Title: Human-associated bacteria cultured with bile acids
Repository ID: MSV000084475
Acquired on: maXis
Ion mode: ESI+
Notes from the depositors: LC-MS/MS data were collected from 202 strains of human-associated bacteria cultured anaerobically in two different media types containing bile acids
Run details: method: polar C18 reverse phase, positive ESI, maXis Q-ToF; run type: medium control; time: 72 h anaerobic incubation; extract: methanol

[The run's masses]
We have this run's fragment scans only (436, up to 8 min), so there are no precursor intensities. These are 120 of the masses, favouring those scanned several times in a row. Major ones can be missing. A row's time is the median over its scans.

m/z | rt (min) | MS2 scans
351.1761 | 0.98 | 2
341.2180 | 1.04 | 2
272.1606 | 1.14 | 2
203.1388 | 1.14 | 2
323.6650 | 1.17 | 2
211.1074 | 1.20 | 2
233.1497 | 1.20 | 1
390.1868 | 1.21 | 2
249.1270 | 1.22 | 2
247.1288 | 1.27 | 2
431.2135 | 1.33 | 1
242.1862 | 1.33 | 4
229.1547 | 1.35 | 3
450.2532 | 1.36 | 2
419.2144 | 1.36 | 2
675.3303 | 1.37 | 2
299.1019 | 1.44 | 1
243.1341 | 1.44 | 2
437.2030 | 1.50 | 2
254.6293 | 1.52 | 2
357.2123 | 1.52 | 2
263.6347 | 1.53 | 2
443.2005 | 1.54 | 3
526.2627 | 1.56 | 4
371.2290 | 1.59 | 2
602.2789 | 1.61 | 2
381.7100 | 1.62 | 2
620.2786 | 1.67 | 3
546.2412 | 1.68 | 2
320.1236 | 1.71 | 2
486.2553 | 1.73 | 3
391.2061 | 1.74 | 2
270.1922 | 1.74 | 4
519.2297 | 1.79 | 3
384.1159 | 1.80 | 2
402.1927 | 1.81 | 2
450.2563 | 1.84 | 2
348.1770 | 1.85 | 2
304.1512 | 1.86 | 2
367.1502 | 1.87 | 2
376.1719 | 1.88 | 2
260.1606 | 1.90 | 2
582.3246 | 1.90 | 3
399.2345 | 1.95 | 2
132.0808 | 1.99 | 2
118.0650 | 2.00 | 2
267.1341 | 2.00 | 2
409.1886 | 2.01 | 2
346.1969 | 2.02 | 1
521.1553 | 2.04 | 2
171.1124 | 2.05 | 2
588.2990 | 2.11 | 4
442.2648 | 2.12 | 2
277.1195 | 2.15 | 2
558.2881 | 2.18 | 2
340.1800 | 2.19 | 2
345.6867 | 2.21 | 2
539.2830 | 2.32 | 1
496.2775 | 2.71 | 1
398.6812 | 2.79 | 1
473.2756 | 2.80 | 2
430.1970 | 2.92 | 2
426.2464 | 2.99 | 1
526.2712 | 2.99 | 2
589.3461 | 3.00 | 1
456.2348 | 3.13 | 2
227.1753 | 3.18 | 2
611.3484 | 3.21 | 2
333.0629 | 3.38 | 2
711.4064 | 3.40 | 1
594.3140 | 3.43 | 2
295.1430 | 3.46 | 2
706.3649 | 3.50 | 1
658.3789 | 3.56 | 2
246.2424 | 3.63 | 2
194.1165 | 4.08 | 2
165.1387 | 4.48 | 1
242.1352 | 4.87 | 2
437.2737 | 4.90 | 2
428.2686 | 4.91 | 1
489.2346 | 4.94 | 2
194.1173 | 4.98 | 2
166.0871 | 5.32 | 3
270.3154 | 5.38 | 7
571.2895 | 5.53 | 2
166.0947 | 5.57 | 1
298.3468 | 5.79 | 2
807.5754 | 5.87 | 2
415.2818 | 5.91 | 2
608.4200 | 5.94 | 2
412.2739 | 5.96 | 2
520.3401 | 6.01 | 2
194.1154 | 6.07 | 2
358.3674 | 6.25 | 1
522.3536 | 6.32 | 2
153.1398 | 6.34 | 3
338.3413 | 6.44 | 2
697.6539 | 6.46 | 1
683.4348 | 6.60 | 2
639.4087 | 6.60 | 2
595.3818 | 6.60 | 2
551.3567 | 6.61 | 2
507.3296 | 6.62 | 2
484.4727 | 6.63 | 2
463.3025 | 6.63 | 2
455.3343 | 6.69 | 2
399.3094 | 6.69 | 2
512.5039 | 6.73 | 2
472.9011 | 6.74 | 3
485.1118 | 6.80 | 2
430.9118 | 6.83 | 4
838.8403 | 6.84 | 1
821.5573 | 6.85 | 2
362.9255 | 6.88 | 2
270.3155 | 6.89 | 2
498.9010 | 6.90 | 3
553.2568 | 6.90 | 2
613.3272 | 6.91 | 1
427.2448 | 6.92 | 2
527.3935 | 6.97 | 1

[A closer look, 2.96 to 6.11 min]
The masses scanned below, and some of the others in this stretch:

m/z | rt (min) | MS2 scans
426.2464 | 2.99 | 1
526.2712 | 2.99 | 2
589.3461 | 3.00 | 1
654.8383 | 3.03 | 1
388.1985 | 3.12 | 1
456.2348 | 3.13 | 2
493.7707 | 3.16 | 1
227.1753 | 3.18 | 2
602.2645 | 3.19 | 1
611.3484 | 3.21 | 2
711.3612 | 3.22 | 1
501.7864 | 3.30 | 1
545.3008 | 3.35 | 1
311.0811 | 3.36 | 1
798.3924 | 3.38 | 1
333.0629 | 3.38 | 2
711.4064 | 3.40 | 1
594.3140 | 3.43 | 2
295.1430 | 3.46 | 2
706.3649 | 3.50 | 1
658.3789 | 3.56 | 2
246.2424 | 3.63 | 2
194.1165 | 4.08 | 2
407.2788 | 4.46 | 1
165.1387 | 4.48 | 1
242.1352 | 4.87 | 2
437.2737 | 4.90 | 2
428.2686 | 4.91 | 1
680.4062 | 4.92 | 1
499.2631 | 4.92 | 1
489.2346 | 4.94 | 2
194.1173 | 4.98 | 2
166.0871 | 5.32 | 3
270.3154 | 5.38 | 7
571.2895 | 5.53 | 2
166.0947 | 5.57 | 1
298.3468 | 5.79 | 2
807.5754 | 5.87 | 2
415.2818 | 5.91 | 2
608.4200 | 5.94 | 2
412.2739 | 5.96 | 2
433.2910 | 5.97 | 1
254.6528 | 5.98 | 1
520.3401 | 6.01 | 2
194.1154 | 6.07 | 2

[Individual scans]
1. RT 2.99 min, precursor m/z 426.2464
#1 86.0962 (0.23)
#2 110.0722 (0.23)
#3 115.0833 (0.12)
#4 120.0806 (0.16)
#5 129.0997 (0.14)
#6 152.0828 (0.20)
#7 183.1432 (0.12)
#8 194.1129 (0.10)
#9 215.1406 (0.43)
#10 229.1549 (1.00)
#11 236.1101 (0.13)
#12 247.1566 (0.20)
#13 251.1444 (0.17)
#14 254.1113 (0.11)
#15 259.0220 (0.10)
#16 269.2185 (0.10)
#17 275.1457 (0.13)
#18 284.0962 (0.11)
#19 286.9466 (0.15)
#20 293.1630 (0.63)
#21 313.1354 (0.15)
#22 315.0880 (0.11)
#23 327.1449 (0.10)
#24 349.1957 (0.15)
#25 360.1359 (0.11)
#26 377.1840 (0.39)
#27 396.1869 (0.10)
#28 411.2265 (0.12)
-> Tentative composition C22H36NO7+. This scan alone may not settle the call. Some main peaks are unassigned, so the spectrum may be mixed.

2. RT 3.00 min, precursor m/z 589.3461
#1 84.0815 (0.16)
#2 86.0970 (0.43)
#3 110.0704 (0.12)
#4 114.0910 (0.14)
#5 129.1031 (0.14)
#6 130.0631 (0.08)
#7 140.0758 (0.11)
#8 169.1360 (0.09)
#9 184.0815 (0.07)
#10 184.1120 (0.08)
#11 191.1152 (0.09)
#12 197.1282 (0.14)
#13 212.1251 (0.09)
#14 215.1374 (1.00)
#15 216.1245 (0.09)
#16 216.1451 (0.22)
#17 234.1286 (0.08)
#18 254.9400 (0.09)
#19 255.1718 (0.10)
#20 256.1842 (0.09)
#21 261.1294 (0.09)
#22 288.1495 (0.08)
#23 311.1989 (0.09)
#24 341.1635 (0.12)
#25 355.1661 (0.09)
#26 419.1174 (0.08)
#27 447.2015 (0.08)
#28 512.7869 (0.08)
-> Low-mass fragments fit 129.1031 C6H13N2O+, 110.0704 C5H8N3+, 86.0970 C5H12N+, 84.0815 C5H10N+.

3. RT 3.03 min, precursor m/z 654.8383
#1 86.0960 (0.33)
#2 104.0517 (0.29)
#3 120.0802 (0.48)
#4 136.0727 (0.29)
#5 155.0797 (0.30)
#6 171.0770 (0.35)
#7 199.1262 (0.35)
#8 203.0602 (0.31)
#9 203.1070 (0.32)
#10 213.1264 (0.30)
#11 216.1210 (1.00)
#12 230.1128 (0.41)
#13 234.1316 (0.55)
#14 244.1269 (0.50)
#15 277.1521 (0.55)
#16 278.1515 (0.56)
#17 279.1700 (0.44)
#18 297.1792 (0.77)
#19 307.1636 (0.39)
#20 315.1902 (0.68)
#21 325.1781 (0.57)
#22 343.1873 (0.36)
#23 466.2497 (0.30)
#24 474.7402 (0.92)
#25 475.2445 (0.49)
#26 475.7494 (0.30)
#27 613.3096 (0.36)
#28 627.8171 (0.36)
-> Low-mass fragments fit 120.0802 C8H10N+, 86.0960 C5H12N+.

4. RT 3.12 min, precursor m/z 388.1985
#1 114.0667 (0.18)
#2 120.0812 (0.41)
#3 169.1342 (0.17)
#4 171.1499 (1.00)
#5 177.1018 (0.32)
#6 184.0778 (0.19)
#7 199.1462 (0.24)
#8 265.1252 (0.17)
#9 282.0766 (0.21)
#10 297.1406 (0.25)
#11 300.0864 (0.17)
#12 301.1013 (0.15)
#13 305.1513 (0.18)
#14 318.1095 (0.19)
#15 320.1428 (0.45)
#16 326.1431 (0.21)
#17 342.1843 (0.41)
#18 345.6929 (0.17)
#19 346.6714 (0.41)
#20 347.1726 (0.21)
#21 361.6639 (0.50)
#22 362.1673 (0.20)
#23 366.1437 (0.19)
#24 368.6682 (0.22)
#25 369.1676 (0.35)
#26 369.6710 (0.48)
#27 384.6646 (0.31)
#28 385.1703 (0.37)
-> Low-mass fragments fit 171.1499 C9H19N2O+, 169.1342 C9H17N2O+, 120.0812 C8H10N+.

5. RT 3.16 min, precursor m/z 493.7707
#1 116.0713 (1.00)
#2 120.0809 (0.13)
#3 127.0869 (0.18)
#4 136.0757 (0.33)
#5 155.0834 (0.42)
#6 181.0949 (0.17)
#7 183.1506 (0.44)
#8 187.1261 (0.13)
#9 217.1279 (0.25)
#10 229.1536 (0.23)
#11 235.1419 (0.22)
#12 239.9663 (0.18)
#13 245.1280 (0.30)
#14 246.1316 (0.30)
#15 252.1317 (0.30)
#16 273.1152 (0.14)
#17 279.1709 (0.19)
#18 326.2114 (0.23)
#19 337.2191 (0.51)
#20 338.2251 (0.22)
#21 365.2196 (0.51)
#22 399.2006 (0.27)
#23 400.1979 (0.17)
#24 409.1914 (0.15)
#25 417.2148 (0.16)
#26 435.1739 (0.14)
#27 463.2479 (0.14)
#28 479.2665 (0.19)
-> Low-mass fragments fit 127.0869 C6H11N2O+, 120.0809 C8H10N+, 116.0713 C5H10NO2+.

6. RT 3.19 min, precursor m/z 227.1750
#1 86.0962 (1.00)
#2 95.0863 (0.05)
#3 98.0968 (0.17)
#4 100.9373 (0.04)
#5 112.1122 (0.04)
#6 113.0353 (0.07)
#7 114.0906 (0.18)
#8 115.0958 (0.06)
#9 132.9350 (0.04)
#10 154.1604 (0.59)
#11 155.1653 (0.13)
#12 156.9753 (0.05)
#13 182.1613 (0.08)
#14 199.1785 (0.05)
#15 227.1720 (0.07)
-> Ion formula C12H23N2O2+; adduct and structure open.
Structure candidates, most likely first: Leucylleucine, CC(C)CC(N)C(=O)NC(CC(C)C)C(=O)O as [M+H-H2O]+: 26%; Cyclo(L-leucyl-leucyl), CC(C)CC1NC(=O)C(CC(C)C)NC1=O as [M+H]+: 10%; Cyclo-(Leu-Ile), CCC(C)C1N=C(O)C(CC(C)C)N=C1O as [M+H]+: 5%; none of these: 59%
Peaks: 86.0962 C5H12N+; 95.0863 C7H11+; 98.0968 C6H12N+; 112.1122 C7H14N+; 113.0353 C4H5N2O2+; 114.0906 C6H12NO+

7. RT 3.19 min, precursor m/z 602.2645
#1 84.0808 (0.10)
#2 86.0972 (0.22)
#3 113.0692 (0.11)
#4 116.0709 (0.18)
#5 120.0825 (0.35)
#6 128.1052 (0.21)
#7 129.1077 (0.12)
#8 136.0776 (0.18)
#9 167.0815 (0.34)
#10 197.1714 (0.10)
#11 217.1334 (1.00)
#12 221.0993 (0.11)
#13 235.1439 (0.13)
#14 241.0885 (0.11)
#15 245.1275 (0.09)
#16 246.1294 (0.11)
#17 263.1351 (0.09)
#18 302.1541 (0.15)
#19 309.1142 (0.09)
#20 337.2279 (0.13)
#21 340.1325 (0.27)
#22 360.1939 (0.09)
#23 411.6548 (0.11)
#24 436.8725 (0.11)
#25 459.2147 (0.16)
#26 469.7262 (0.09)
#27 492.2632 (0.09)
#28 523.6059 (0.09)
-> C29H40N5O7S+; most likely C29H39N5O7S as [M+H]+. No structure assigned. This scan alone may not settle the call.
Structure candidates for C29H39N5O7S [M+H]+, most likely first: CSCCC(NC(=O)C1CCC(=O)N1)C(=O)N1CCCC1C(=O)NC(Cc1ccccc1)C(=O)N1CCCC1C(=O)O (in silico): 20%; none of these: 80%
Peaks: 84.0808 C5H10N+; 86.0972 C5H12N+; 116.0709 C5H10NO2+; 167.0815 C8H11N2O2+; 217.1334 C13H17N2O+; 221.0993 C13H17OS+; 235.1439 C13H19N2O2+; 241.0885 C12H17O3S+; 245.1275 C14H17N2O2+; 263.1351 C9H19N4O5+; 340.1325 C15H22N3O4S+

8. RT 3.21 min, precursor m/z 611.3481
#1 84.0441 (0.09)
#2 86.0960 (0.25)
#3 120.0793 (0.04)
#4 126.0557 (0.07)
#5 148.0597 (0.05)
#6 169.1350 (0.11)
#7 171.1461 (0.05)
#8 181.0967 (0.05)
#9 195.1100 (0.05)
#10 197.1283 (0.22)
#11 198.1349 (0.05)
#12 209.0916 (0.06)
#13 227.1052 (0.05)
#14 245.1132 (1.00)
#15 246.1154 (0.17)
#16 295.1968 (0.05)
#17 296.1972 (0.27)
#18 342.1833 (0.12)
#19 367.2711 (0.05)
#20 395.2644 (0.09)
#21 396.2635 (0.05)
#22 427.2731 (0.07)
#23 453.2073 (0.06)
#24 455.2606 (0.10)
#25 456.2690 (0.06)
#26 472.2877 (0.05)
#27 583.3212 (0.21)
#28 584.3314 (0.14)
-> Low-mass fragments fit 126.0557 C6H8NO2+, 86.0960 C5H12N+, 84.0441 C4H6NO+.

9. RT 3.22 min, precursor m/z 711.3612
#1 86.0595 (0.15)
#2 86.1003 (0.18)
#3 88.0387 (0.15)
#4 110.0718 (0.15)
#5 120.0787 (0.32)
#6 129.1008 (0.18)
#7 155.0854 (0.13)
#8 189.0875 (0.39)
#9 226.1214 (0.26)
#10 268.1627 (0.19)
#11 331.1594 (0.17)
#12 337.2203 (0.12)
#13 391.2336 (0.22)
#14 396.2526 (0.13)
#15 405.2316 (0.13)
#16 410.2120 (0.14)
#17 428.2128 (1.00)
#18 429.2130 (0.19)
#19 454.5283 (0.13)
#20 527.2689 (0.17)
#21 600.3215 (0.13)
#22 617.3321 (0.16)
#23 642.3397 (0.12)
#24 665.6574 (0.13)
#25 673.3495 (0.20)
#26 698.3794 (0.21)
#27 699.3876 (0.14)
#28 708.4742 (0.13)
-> Low-mass fragments fit 155.0854 C12H11+, 88.0387 C3H6NO2+, 86.0595 C4H8NO+.

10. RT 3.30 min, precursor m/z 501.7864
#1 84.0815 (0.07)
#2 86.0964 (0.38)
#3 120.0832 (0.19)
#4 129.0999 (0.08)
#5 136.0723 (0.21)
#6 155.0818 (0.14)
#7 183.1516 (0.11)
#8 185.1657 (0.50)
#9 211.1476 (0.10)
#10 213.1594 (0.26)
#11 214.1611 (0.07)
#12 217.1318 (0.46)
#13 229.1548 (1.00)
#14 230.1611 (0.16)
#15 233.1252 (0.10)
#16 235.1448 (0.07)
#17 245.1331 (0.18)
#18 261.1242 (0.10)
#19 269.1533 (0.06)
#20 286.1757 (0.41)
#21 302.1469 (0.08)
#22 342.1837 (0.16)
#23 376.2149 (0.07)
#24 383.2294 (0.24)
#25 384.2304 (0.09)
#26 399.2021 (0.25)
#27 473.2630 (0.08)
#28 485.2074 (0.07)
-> Low-mass fragments fit 86.0964 C5H12N+, 84.0815 C5H10N+.

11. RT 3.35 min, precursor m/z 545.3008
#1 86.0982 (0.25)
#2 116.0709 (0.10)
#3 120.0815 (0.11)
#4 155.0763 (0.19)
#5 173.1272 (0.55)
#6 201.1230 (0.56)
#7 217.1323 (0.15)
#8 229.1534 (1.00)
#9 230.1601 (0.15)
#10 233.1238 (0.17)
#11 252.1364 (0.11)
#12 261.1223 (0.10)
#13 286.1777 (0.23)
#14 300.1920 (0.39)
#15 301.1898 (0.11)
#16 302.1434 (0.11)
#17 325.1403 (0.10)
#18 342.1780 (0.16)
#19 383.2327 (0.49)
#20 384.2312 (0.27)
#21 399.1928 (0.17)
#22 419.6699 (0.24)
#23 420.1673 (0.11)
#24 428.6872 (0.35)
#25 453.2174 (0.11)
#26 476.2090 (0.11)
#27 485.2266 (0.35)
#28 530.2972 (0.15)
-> Low-mass fragments fit 120.0815 C8H10N+, 116.0709 C5H10NO2+.

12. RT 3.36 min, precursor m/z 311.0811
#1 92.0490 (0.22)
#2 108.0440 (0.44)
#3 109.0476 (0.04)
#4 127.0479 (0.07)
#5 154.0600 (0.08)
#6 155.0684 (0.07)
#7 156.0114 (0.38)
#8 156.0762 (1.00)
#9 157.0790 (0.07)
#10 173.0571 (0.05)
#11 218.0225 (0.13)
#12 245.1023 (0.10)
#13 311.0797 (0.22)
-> Likely Sulfadimethoxine, COc1cc(NS(=O)(=O)c2ccc(N)cc2)nc(OC)n1 (C12H14N4O4S, [M+H]+). Class: Benzene and substituted derivatives.
Structure candidates for C12H14N4O4S [M+H]+, most likely first: Sulfadimethoxine, COc1cc(NS(=O)(=O)c2ccc(N)cc2)nc(OC)n1: 79%; sulphamoprine, COc1cc(OC)nc(NS(=O)(=O)c2ccc(N)cc2)n1: 9%; Sulfadoxine, COc1ncnc(NS(=O)(=O)c2ccc(N)cc2)c1OC: 5%; none of these: 7%
Peaks: 92.0490 C6H6N+ (piece *c1ccc(N)cc1); 108.0440 C6H6NO+; 156.0114 C6H6NO2S+ (piece *S(=O)(=O)c1ccc(N)cc1); 156.0762 C6H10N3O2+ (piece *Nc1cc(OC)nc(OC)n1); 218.0225 C6H8N3O4S+ (piece *S(=O)(=O)Nc1cc(OC)nc(OC)n1); 245.1023 C12H13N4O2+; 311.0797 C12H15N4O4S+ (precursor)

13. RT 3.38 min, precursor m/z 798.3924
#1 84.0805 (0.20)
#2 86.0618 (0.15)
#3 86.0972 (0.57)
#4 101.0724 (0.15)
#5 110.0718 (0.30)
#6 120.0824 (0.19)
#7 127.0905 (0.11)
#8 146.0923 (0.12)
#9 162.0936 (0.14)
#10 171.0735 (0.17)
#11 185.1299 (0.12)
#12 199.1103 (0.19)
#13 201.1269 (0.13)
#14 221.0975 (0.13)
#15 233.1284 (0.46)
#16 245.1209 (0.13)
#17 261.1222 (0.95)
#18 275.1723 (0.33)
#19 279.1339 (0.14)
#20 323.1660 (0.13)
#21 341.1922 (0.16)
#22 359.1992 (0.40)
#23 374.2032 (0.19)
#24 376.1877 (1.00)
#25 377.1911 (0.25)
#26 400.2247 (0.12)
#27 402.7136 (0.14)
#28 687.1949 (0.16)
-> Low-mass fragments fit 86.0972 C5H12N+, 84.0805 C5H10N+.

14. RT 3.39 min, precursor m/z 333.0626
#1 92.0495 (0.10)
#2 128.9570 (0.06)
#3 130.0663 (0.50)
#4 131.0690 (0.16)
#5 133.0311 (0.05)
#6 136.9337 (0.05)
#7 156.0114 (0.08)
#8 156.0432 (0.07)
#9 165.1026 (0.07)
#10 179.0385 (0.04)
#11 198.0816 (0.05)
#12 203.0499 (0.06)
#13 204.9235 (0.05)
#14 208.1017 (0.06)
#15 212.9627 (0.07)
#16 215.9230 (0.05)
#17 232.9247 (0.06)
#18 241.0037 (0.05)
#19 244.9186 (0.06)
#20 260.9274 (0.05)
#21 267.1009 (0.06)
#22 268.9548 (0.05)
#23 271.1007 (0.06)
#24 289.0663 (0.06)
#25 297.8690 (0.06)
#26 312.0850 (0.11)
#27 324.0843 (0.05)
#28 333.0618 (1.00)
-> Elutes with scan 12, and together they fit one molecule, C12H14N4O4S, as [M+H]+ there and [M+Na]+ here. That would make the ion C12H14N4NaO4S+.

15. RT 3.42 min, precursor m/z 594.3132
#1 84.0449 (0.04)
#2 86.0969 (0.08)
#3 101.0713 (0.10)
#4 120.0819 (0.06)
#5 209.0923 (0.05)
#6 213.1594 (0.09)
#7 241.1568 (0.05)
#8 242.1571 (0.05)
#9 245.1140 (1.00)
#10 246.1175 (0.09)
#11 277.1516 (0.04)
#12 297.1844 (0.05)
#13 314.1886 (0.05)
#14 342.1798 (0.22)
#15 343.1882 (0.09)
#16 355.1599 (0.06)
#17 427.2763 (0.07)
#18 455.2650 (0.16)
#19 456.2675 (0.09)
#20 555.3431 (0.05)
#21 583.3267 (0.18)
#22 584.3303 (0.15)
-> Low-mass fragments fit 101.0713 C4H9N2O+, 86.0969 C5H12N+.

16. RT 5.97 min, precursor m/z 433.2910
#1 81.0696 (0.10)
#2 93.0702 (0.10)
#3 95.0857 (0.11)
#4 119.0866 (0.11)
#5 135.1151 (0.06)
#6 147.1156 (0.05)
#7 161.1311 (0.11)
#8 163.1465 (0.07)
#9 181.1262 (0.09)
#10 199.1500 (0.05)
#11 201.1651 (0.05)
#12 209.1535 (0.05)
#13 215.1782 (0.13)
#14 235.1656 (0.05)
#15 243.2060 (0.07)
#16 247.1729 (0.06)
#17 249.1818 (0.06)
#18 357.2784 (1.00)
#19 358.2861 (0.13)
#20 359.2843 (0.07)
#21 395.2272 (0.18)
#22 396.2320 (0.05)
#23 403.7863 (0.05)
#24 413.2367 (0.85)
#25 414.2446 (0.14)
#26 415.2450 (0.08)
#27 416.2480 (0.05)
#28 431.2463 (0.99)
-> Ion formula C24H42NaO5+; adduct and structure open. Another ion of the same compound would help confirm this. Some main peaks are unassigned, so the spectrum may be mixed.

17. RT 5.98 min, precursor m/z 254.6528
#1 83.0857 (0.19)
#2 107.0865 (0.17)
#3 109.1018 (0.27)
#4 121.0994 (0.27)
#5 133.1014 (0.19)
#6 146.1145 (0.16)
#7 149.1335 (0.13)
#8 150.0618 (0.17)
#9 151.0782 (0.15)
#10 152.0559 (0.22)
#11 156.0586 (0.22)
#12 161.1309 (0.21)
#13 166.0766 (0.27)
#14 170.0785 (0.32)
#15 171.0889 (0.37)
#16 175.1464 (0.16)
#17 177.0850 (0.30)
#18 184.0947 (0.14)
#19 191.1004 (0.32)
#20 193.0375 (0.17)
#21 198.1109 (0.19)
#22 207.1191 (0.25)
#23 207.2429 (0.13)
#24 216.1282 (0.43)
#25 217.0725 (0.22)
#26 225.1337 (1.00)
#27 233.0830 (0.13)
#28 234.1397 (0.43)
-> Unknown.

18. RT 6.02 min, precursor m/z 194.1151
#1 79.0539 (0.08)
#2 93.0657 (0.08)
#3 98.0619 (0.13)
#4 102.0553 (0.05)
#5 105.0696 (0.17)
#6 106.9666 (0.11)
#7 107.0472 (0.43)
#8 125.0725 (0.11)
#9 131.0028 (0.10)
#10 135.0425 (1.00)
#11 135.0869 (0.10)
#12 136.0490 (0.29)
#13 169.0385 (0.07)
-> Precursor loses C3H9N to 135.0425. Low-mass fragments fit 102.0553 C4H8NO2+.

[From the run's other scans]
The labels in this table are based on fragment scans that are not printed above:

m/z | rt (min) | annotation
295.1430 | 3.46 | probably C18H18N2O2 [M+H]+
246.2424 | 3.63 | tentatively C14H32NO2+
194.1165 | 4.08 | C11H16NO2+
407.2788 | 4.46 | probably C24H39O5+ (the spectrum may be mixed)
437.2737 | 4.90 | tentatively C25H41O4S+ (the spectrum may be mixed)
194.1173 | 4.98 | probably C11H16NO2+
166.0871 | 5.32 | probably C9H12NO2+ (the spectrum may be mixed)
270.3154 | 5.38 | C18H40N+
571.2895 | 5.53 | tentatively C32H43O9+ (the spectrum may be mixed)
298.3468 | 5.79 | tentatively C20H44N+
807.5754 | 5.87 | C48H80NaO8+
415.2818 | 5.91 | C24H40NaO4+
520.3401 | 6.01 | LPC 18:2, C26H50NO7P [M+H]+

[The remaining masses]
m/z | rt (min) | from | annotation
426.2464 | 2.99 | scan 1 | tentatively C22H36NO7+ (the spectrum may be mixed)
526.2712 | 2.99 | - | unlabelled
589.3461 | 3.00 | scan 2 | unlabelled
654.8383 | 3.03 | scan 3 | unlabelled
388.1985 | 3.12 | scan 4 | unlabelled
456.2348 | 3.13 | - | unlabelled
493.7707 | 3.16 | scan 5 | unlabelled
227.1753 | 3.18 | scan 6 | C12H23N2O2+
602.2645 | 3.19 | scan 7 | probably C29H39N5O7S [M+H]+
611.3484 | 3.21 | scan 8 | unlabelled
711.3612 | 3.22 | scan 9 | unlabelled
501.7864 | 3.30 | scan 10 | unlabelled
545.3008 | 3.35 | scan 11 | unlabelled
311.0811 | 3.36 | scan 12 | likely Sulfadimethoxine, C12H14N4O4S [M+H]+, often an added standard
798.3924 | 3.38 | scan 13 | unlabelled
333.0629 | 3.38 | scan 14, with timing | probably [M+Na]+ of the molecule that gives 311.0811 (likely Sulfadimethoxine), often an added standard
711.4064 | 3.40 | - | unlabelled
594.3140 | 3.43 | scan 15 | unlabelled
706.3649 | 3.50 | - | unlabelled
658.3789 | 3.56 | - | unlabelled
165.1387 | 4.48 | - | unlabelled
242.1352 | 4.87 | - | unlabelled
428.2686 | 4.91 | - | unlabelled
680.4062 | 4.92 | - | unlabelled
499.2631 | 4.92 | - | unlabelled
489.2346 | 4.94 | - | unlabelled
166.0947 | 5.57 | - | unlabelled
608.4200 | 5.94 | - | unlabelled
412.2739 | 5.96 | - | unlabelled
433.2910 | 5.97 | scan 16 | probably C24H42NaO5+ (the spectrum may be mixed)
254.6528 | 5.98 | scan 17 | unlabelled
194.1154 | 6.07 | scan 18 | unlabelled

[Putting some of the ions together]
- At 3.36 min, 2 masses probably come from one molecule, likely Sulfadimethoxine (C12H14N4O4S), often an added standard: 311.0811 [M+H]+ and 333.0629 [M+Na]+.